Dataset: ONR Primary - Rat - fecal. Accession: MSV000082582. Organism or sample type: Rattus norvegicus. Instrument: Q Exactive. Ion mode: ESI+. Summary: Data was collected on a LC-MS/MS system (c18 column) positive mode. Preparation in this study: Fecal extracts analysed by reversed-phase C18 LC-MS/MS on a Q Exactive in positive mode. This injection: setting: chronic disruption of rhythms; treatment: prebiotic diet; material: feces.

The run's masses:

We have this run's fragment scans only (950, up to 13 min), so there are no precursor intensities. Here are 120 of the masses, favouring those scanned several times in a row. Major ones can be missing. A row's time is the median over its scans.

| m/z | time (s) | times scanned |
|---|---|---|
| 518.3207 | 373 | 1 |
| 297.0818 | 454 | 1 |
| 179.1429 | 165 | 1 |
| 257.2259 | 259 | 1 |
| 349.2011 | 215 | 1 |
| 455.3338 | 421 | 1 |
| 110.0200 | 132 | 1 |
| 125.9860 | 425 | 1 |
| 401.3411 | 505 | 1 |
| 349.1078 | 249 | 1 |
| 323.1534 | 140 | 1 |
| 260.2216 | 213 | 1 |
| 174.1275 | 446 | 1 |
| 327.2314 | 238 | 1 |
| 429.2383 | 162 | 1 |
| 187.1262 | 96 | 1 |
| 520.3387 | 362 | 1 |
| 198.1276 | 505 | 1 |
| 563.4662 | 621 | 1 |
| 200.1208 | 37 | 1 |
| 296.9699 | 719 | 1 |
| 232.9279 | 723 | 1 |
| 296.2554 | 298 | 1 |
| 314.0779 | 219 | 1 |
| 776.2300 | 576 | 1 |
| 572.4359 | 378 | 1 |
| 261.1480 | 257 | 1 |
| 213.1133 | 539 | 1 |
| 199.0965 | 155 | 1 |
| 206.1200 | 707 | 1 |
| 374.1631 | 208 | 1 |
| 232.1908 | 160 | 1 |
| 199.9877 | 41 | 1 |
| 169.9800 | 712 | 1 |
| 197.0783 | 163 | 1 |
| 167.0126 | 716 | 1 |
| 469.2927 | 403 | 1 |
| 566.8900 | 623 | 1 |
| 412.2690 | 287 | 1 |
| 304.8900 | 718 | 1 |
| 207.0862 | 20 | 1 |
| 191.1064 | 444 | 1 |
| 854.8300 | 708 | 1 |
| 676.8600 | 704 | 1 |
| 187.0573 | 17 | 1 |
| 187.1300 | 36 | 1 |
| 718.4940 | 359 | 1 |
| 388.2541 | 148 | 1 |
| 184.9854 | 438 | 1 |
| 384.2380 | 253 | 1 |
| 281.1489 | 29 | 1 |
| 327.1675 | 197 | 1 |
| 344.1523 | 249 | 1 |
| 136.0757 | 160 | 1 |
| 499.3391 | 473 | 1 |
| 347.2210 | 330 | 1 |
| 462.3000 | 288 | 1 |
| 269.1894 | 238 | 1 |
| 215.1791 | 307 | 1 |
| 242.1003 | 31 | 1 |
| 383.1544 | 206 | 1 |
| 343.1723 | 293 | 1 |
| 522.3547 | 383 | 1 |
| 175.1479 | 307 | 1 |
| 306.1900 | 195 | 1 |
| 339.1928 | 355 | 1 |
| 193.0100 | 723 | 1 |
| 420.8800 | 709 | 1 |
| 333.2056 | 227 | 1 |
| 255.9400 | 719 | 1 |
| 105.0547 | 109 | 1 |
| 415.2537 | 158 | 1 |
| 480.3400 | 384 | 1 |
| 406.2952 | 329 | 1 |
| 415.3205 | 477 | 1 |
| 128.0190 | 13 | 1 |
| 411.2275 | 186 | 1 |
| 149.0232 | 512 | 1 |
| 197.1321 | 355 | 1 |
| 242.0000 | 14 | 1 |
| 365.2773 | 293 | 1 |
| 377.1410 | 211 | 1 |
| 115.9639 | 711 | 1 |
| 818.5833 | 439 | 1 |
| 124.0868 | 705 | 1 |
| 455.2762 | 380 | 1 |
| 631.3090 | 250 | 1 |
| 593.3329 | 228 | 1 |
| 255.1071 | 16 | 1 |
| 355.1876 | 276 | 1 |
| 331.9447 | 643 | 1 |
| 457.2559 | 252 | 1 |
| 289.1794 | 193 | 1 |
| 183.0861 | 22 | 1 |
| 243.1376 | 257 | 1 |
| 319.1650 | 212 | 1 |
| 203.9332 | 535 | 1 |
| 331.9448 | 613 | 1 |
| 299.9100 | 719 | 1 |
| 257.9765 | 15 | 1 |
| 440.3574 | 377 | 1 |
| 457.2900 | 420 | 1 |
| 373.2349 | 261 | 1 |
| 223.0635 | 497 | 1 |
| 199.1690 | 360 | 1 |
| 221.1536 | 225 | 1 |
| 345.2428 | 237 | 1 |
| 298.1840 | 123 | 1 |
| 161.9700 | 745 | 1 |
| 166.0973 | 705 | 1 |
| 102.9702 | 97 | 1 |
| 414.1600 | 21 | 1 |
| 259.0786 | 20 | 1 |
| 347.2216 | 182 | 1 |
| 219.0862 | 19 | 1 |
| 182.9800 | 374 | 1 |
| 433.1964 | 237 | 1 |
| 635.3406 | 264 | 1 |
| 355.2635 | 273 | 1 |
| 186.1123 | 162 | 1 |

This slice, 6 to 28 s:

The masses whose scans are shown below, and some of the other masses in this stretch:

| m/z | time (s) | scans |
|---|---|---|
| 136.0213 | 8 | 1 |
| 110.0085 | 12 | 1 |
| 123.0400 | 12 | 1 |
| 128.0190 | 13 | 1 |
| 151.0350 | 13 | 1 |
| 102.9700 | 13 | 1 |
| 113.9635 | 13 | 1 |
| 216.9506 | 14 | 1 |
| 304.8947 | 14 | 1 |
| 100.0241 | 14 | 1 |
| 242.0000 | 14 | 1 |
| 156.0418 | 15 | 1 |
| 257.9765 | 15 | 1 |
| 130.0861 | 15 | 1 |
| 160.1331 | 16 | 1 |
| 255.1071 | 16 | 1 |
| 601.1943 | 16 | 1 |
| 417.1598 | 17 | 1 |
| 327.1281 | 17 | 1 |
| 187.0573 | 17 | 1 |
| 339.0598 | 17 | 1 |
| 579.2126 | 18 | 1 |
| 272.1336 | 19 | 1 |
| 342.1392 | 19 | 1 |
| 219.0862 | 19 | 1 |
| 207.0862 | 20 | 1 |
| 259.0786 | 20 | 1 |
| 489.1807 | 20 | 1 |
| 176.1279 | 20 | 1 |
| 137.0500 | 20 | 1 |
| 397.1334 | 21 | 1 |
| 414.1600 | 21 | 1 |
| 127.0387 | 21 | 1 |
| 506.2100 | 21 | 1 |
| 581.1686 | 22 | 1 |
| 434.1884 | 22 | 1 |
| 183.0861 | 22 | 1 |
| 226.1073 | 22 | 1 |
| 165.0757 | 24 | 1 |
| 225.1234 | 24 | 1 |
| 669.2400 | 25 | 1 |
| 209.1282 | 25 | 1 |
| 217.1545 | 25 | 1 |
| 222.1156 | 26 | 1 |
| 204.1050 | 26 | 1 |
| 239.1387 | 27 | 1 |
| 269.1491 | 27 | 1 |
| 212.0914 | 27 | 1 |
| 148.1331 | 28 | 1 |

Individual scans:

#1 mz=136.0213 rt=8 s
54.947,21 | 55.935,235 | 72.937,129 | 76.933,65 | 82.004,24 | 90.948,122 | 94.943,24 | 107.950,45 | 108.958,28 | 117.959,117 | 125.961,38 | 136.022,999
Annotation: Reads as inorganic or metal-containing ion.

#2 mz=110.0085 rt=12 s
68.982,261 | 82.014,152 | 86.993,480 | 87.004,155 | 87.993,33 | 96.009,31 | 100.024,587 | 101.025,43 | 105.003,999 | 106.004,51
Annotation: Reads as magnesium adduct ion (MgC3H4NO2+).

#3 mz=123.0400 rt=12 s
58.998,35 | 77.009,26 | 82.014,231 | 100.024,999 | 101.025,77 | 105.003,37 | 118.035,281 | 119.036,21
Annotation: Reads as magnesium adduct ion (MgC4H7N2O+).

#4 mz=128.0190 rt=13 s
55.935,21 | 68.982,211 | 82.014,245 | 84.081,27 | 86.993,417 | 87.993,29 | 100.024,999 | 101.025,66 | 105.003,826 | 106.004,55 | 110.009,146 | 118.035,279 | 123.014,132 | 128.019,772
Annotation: Reads as magnesium adduct ion (MgC3H6NO3+).

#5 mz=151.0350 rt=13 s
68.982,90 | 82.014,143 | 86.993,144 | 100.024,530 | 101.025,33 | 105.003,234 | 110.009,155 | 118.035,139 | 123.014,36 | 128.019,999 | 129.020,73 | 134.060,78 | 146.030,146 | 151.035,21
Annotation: Reads as magnesium adduct ion (MgC5H7N2O2+).

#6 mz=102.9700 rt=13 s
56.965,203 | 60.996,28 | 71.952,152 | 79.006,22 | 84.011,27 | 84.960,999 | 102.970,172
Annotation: Reads as inorganic or metal-containing ion.

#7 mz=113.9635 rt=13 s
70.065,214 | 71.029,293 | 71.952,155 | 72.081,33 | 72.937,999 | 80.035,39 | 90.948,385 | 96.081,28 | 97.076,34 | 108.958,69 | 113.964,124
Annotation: Reads as iron adduct ion (FeC2H4NO+).

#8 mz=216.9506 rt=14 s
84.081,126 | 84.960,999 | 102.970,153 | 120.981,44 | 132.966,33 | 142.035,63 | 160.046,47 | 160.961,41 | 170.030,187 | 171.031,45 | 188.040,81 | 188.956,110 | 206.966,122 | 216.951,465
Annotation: Reads as inorganic or metal-containing ion. This scan alone may not settle the call.

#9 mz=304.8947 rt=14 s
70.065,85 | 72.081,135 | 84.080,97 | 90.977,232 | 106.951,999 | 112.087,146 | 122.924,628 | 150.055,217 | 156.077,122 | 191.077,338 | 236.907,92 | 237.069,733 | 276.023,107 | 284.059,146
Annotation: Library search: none. Formula: undetermined. Low-mass fragments fit 84.080 C5H10N+, 72.081 C4H10N+, 70.065 C4H8N+.

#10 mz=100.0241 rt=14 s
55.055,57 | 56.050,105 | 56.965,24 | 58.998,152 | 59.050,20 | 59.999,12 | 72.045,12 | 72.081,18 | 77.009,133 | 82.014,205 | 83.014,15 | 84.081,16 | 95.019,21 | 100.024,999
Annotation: Reads as magnesium adduct ion (MgC2H6NO2+).

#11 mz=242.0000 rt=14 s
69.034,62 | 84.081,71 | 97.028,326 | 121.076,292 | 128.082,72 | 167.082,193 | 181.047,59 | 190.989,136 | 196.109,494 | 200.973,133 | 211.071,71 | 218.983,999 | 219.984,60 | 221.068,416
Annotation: Reads as inorganic or metal-containing ion. This scan alone may not settle the call.

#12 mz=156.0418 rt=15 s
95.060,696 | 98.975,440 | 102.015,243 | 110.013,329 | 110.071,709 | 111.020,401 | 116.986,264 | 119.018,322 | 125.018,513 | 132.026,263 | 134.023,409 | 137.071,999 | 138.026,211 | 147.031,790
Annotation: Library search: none. Formula: undetermined. Losses from the precursor: CH3NO to 111.020.

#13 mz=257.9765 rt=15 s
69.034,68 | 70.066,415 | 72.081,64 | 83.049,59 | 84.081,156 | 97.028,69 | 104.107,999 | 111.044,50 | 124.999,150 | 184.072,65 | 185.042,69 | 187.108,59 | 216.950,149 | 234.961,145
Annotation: Reads as inorganic or metal-containing ion. This scan alone may not settle the call.

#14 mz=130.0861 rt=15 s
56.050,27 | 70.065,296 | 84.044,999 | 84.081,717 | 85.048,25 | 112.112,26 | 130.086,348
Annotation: [M+H]+ of C6H11NO2; best candidate, uncertain: Pipecolic acid, O=C(O)C1CCCCN1. Class: Carboxylic acids and derivatives.
Possible structures for C6H11NO2 [M+H]+ (probability): Pipecolic acid, O=C(O)C1CCCCN1 69%; something else 31%
Peak assignments: 130.086 C6H12NO2+ (precursor); 84.081 C5H10N+ (CH2O2 lost); 84.044 C4H6NO+ (C2H6O lost); 70.065 C4H8N+ (C2H4O2 lost)

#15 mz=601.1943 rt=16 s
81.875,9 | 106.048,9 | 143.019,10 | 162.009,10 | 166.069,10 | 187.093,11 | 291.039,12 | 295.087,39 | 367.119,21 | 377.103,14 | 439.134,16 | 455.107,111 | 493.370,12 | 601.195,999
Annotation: Composition C21H38NaO18+; not identified further. Another ion of the same compound would help confirm this.

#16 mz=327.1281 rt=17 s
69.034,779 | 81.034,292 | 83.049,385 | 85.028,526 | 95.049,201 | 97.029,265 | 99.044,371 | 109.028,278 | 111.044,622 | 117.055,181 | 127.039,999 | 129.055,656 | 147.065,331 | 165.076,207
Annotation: Composition C12H23O10+; not identified further. Class: Fatty Acyls.
Possible structures for C12H24O11 [M+H-H2O]+ (probability): maltitol, OCC(O)C(O)C(OC1OC(CO)C(O)C(O)C1O)C(O)CO 28%; alpha-Galf-(1->2)-Gal-OH, OCC(O)C(O)C(O)C(CO)OC1OC(C(O)CO)C(O)C1O 3%; something else 69%
Peak assignments: 165.076 C6H13O5+ (C6H10O5 lost); 147.065 C6H11O4+ (C6H12O6 lost); 129.055 C6H9O3+ (C6H14O7 lost); 127.039 C6H7O3+; 117.055 C5H9O3+; 111.044 C6H7O2+; 109.028 C6H5O2+; 99.044 C5H7O2+; 97.029 C5H5O2+; 95.049 C6H7O+; 85.028 C4H5O2+; 83.049 C5H7O+; 81.034 C5H5O+; 69.034 C4H5O+

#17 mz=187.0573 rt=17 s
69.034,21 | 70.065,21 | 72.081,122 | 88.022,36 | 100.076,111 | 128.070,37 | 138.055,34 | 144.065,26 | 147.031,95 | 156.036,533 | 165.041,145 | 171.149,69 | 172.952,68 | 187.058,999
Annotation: Composition C6H12NaO5+; not identified further. Another ion of the same compound would help confirm this.

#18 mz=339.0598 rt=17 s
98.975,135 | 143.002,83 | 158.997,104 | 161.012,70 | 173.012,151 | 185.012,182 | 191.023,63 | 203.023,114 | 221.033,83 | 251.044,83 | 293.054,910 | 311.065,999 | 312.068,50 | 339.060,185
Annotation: Reads as metal adduct ion.

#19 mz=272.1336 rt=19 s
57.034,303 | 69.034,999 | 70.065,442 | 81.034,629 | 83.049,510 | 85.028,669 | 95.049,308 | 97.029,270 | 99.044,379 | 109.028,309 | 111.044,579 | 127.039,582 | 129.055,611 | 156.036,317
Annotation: Tentative composition C9H22NO8+.
Peak assignments: 129.055 C6H9O3+; 127.039 C6H7O3+; 111.044 C6H7O2+; 109.028 C6H5O2+; 99.044 C5H7O2+; 97.029 C5H5O2+; 95.049 C6H7O+; 85.028 C4H5O2+; 83.049 C5H7O+; 81.034 C5H5O+; 69.034 C4H5O+; 57.034 C3H5O+

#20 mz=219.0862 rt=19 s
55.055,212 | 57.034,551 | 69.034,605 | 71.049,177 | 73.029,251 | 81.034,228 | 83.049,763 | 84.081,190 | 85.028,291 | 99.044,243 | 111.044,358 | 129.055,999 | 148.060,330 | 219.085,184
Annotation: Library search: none. Formula: undetermined. Losses from the precursor: C6H10O4 to 73.029, C6H10O5 to 57.034. Low-mass fragments fit 129.055 C6H9O3+, 111.044 C6H7O2+, 99.044 C5H7O2+, 85.028 C4H5O2+, 84.081 C5H10N+, 83.049 C5H7O+, 81.034 C5H5O+, 73.029 C3H5O2+, 71.049 C4H7O+, 69.034 C4H5O+, 57.034 C3H5O+, 55.055 C4H7+.

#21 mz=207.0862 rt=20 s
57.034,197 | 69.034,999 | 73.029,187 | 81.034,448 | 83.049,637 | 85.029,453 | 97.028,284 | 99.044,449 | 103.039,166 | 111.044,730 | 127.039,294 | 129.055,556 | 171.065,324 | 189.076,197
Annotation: Level 3: related to the [M+H]+ ion of Arabino-2-deoxyhexose, OCC1OC(O)CC(O)C1O, with +C2H2O (+42.0106 Da). Formula C8H14O6, [M+H]+. Probably an acetyl group added; the site is not known. Treat the relationship as a lead only.
Peak assignments: 189.076 C8H13O5+ (H2O lost); 171.065 C8H11O4+ (2 H2O lost); 129.055 C6H9O3+ (C2H6O3 lost); 127.039 C6H7O3+; 111.044 C6H7O2+; 103.039 C4H7O3+ (C4H8O3 lost); 99.044 C5H7O2+ (C3H8O4 lost); 97.028 C5H5O2+; 85.029 C4H5O2+ (C4H10O4 lost); 83.049 C5H7O+ (C3H8O5 lost); 81.034 C5H5O+; 73.029 C3H5O2+ (C5H10O4 lost); 69.034 C4H5O+ (C4H10O5 lost); 57.034 C3H5O+ (C5H10O5 lost)

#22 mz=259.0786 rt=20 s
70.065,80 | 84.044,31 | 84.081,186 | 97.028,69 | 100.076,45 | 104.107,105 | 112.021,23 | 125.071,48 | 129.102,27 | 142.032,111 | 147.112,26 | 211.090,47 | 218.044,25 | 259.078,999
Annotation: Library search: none. Formula: undetermined. Low-mass fragments fit 125.071 C6H9N2O+, 100.076 C5H10NO+, 84.081 C5H10N+, 84.044 C4H6NO+, 70.065 C4H8N+.

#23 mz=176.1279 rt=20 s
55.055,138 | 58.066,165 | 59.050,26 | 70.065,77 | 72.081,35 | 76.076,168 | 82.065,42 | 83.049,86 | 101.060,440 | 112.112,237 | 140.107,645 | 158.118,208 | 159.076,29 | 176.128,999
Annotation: [M+H]+ of C8H17NO3; best candidate, uncertain: 5-(2-hydroxypropylamino)pentanoic acid, CC(O)CNCCCCC(=O)O.
Possible structures for C8H17NO3 [M+H]+ (probability): 5-(2-hydroxypropylamino)pentanoic acid, CC(O)CNCCCCC(=O)O 65%; something else 35%
Peak assignments: 176.128 C8H18NO3+ (precursor); 158.118 C8H16NO2+ (H2O lost); 140.107 C8H14NO+ (2 H2O lost); 112.112 C7H14N+ (CH2O2 + H2O lost); 101.060 C5H9O2+ (C3H9NO lost); 83.049 C5H7O+; 82.065 C5H8N+; 76.076 C3H10NO+ (C5H8O2 lost); 72.081 C4H10N+ (C4H8O3 lost); 70.065 C4H8N+ (C4H10O3 lost); 59.050 C3H7O+ (C5H11NO2 lost); 58.066 C3H8N+ (C5H10O3 lost); 55.055 C4H7+ (C4H11NO3 lost)

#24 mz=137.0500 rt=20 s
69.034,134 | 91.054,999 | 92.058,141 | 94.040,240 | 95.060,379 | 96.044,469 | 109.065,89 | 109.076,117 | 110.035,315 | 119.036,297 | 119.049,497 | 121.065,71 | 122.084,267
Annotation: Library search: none. Formula: undetermined.

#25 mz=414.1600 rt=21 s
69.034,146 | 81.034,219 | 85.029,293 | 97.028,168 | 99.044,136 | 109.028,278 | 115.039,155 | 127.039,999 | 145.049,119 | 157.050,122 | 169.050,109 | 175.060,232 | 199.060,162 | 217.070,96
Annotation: Likely formula C15H24O12 ([M+NH4]+, ion C15H28NO12+).
Peak assignments: 217.070 C9H13O6+ (C6H15NO6 lost); 199.060 C9H11O5+; 175.060 C7H11O5+; 169.050 C8H9O4+; 157.050 C7H9O4+; 145.049 C6H9O4+; 127.039 C6H7O3+; 115.039 C5H7O3+; 109.028 C6H5O2+; 99.044 C5H7O2+; 97.028 C5H5O2+; 85.029 C4H5O2+; 81.034 C5H5O+; 69.034 C4H5O+

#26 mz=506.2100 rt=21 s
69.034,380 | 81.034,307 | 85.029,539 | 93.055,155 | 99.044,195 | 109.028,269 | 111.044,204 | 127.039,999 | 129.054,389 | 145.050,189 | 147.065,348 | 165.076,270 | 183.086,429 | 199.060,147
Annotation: Tentative composition C18H36NO15+.
Peak assignments: 199.060 C9H11O5+; 183.086 C6H15O6+; 165.076 C6H13O5+; 147.065 C6H11O4+; 145.050 C6H9O4+; 129.054 C6H9O3+; 127.039 C6H7O3+; 111.044 C6H7O2+; 109.028 C6H5O2+; 99.044 C5H7O2+; 93.055 C3H9O3+; 85.029 C4H5O2+; 81.034 C5H5O+; 69.034 C4H5O+

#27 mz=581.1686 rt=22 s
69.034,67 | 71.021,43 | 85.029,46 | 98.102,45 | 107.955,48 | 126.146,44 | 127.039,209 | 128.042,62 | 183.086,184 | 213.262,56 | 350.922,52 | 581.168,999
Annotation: Tentative composition C21H34NaO17+. Another ion of the same compound would help confirm this.
Peak assignments: 581.168 C21H34NaO17+ (precursor); 183.086 C6H15O6+; 127.039 C6H7O3+; 85.029 C4H5O2+; 69.034 C4H5O+

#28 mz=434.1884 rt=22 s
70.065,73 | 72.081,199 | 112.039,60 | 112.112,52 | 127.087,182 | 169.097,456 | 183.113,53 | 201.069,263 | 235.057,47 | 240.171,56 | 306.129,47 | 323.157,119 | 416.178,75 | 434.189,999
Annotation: Likely formula C17H31N5O4S2 ([M+H]+, ion C17H32N5O4S2+). Class: Carboxylic acids and derivatives.
Peak assignments: 434.189 C17H32N5O4S2+ (precursor); 416.178 C17H30N5O3S2+ (H2O lost); 323.157 C12H27N4O2S2+ (C5H5NO2 lost); 240.171 C12H22N3O2+ (C5H10N2O2S2 lost); 183.113 C9H15N2O2+; 169.097 C8H13N2O2+; 127.087 C6H11N2O+; 112.112 C7H14N+; 112.039 C5H6NO2+; 72.081 C4H10N+; 70.065 C4H8N+

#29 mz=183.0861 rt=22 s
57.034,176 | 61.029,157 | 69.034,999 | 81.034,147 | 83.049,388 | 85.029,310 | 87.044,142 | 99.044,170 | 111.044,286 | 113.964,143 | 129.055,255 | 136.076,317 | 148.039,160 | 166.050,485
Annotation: [M+H]+ of C6H14O6; a weak lead is Mannitol, OCC(O)C(O)C(O)C(O)CO or something close to it.
Peak assignments: 129.055 C6H9O3+ (3 H2O lost); 111.044 C6H7O2+; 99.044 C5H7O2+; 87.044 C4H7O2+; 85.029 C4H5O2+; 83.049 C5H7O+; 81.034 C5H5O+; 69.034 C4H5O+; 61.029 C2H5O2+ (C4H10O4 lost); 57.034 C3H5O+

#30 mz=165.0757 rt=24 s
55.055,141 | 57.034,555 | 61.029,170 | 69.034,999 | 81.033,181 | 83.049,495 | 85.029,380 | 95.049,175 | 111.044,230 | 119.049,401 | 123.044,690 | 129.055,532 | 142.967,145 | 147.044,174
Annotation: Elutes with scan 29, and together they fit one molecule, C6H14O6, as [M+H]+ there and [M+H-H2O]+ here. So this ion is probably C6H13O5+.
Peak assignments: 129.055 C6H9O3+ (2 H2O lost); 111.044 C6H7O2+ (3 H2O lost); 85.029 C4H5O2+; 83.049 C5H7O+; 81.033 C5H5O+; 69.034 C4H5O+; 61.029 C2H5O2+ (C4H8O3 lost); 57.034 C3H5O+ (C3H8O4 lost); 55.055 C4H7+ (C2H6O5 lost)

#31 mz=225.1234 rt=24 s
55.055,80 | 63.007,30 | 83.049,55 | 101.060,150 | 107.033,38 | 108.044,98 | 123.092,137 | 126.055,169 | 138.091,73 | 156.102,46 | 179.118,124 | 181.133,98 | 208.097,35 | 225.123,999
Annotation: Likely formula C11H16N2O3 ([M+H]+, ion C11H17N2O3+).
Peak assignments: 225.123 C11H17N2O3+ (precursor); 208.097 C11H14NO3+ (NH3 lost); 181.133 C10H17N2O+ (CO2 lost); 179.118 C10H15N2O+ (CH2O2 lost); 156.102 C8H14NO2+ (C3H3NO lost); 138.091 C8H12NO+ (C3H5NO2 lost); 126.055 C6H8NO2+ (C5H9NO lost); 123.092 C7H11N2+ (C4H6O3 lost); 108.044 C6H6NO+ (C5H11NO2 lost); 101.060 C5H9O2+ (C6H8N2O lost); 83.049 C5H7O+ (C6H10N2O2 lost); 63.007 CH3O3+ (C10H14N2 lost); 55.055 C4H7+ (C7H10N2O3 lost)

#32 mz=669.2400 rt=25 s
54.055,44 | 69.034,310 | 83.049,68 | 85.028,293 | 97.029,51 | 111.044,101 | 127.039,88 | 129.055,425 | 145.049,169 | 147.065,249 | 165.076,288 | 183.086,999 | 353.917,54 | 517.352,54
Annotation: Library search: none. Ranked ion formulas (unconfirmed): C31H41O16+ 0.54. If right, neutral C31H40O16, [M+H]+. Under C31H41O16+: fragments: 183.086 C6H15O6+, 165.076 C6H13O5+, 147.065 C6H11O4+, 145.049 C6H9O4+, 129.055 C6H9O3+, 127.039 C6H7O3+, 111.044 C6H7O2+, 97.029 C5H5O2+, 85.028 C4H5O2+, 83.049 C5H7O+, 69.034 C4H5O+.

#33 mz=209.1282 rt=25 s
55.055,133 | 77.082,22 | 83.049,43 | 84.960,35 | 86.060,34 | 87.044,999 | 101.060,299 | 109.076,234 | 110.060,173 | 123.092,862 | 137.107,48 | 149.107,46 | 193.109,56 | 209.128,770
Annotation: Composition C11H17N2O2+; not identified further.
Peak assignments: 209.128 C11H17N2O2+ (precursor); 149.107 C9H13N2+ (C2H4O2 lost); 137.107 C8H13N2+ (C3H4O2 lost); 123.092 C7H11N2+ (C4H6O2 lost); 110.060 C6H8NO+ (C5H9NO lost); 109.076 C6H9N2+ (C5H8O2 lost); 101.060 C5H9O2+ (C6H8N2 lost); 87.044 C4H7O2+ (C7H10N2 lost); 83.049 C5H7O+ (C6H10N2O lost); 55.055 C4H7+ (C7H10N2O2 lost)

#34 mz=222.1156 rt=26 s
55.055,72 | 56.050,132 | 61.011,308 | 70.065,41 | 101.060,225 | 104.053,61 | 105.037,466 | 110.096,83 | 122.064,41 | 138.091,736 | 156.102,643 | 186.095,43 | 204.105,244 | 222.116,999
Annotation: Likely formula C9H19NO3S ([M+H]+, ion C9H20NO3S+).
Peak assignments: 222.116 C9H20NO3S+ (precursor); 204.105 C9H18NO2S+ (H2O lost); 186.095 C9H16NOS+ (2 H2O lost); 156.102 C8H14NO2+; 138.091 C8H12NO+; 122.064 C4H12NOS+ (C5H8O2 lost); 110.096 C7H12N+; 105.037 C4H9OS+ (C5H11NO2 lost); 104.053 C4H10NS+ (C5H10O3 lost); 101.060 C5H9O2+ (C4H11NOS lost); 70.065 C4H8N+ (C5H12O3S lost); 61.011 C2H5S+ (C7H15NO3 lost); 56.050 C3H6N+ (C6H14O3S lost); 55.055 C4H7+ (C5H13NO3S lost)

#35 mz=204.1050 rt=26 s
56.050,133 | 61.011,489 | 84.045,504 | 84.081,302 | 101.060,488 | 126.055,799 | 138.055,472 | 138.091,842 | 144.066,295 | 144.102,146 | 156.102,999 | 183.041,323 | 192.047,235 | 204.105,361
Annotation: Comes out with scan 34, and the two masses fit one molecule, C9H19NO3S, as [M+H]+ there and [M+H-H2O]+ here. The ion is then C9H18NO2S+.
Peak assignments: 204.105 C9H18NO2S+ (precursor); 156.102 C8H14NO2+ (CH4S lost); 144.102 C7H14NO2+ (C2H4S lost); 138.091 C8H12NO+; 126.055 C6H8NO2+; 101.060 C5H9O2+ (C4H9NS lost); 84.081 C5H10N+ (C4H8O2S lost); 84.045 C4H6NO+ (C5H12OS lost); 61.011 C2H5S+ (C7H13NO2 lost); 56.050 C3H6N+ (C6H12O2S lost)

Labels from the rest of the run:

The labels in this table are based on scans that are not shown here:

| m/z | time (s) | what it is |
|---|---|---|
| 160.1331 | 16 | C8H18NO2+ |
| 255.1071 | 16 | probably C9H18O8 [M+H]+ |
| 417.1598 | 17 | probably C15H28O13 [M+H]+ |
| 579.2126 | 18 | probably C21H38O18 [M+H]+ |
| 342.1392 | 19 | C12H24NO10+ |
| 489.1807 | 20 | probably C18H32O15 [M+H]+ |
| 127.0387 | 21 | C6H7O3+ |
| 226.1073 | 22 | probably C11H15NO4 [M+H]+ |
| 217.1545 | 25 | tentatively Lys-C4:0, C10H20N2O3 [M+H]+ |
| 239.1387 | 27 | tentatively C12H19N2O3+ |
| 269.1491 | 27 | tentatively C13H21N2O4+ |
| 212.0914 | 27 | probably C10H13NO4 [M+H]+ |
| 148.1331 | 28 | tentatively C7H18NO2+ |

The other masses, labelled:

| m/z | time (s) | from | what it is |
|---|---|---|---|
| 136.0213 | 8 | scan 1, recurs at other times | probably an inorganic or metal-containing ion (perhaps background, or a peak's tail) |
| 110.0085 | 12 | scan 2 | probably a magnesium adduct ion |
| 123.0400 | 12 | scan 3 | probably a magnesium adduct ion |
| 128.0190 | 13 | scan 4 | probably a magnesium adduct ion |
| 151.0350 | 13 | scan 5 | probably a magnesium adduct ion |
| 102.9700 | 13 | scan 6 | probably an inorganic or metal-containing ion |
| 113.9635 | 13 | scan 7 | probably an iron adduct ion |
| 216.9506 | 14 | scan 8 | probably an inorganic or metal-containing ion |
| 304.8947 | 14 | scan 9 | unknown |
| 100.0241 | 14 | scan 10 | probably a magnesium adduct ion |
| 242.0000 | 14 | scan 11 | probably an inorganic or metal-containing ion |
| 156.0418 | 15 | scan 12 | unknown |
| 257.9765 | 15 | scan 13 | probably an inorganic or metal-containing ion |
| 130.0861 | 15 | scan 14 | tentatively Pipecolic acid, C6H11NO2 [M+H]+ |
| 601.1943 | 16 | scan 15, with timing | probably [M+Na]+ of the molecule that gives 579.2126 (C21H38O18) |
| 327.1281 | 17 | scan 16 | C12H23O10+ |
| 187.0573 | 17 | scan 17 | probably C6H12NaO5+ |
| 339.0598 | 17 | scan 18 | probably a metal adduct ion |
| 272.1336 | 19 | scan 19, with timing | probably [M+NH4]+ of the molecule that gives 255.1071 (C9H18O8) |
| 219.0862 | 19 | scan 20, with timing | probably [M+H-2H2O]+ of the molecule that gives 255.1071 (C9H18O8) |
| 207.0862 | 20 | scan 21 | probably C8H14O6 [M+H]+ |
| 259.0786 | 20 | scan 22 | unknown |
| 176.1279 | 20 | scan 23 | tentatively 5-(2-hydroxypropylamino)pentanoic acid, C8H17NO3 [M+H]+ |
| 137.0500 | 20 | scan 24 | unknown |
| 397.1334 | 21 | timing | probably [M+H]+ of the molecule that gives 414.1600 (C15H24O12) |
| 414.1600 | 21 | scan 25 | probably C15H24O12 [M+NH4]+ |
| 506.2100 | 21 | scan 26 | tentatively C18H36NO15+ |
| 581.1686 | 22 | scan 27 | tentatively C21H34NaO17+ |
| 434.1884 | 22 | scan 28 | probably C17H31N5O4S2 [M+H]+ |
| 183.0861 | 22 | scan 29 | tentatively Mannitol or an isomer, C6H14O6 [M+H]+ |
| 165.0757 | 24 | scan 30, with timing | probably [M+H-H2O]+ of the molecule that gives 183.0861 (tentatively Mannitol or an isomer) |
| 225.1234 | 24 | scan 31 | probably C11H16N2O3 [M+H]+ |
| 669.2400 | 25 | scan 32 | unknown |
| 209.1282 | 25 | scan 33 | C11H17N2O2+ |
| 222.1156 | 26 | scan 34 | probably C9H19NO3S [M+H]+ |
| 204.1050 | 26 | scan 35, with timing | probably [M+H-H2O]+ of the molecule that gives 222.1156 (C9H19NO3S) |

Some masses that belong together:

- At 16 s, 3 masses probably come from one molecule, C9H18O8: 255.1071 [M+H]+, 272.1336 [M+NH4]+ and 219.0862 [M+H-2H2O]+.
- At 18 s, 2 masses probably come from one molecule, C21H38O18: 579.2126 [M+H]+ and 601.1943 [M+Na]+.
- At 21 s, 2 masses probably come from one molecule, C15H24O12: 414.1600 [M+NH4]+ and 397.1334 [M+H]+.
- At 22 s, 2 masses probably come from one molecule, tentatively Mannitol or an isomer (C6H14O6): 183.0861 [M+H]+ and 165.0757 [M+H-H2O]+.
- At 26 s, 2 masses probably come from one molecule, C9H19NO3S: 222.1156 [M+H]+ and 204.1050 [M+H-H2O]+.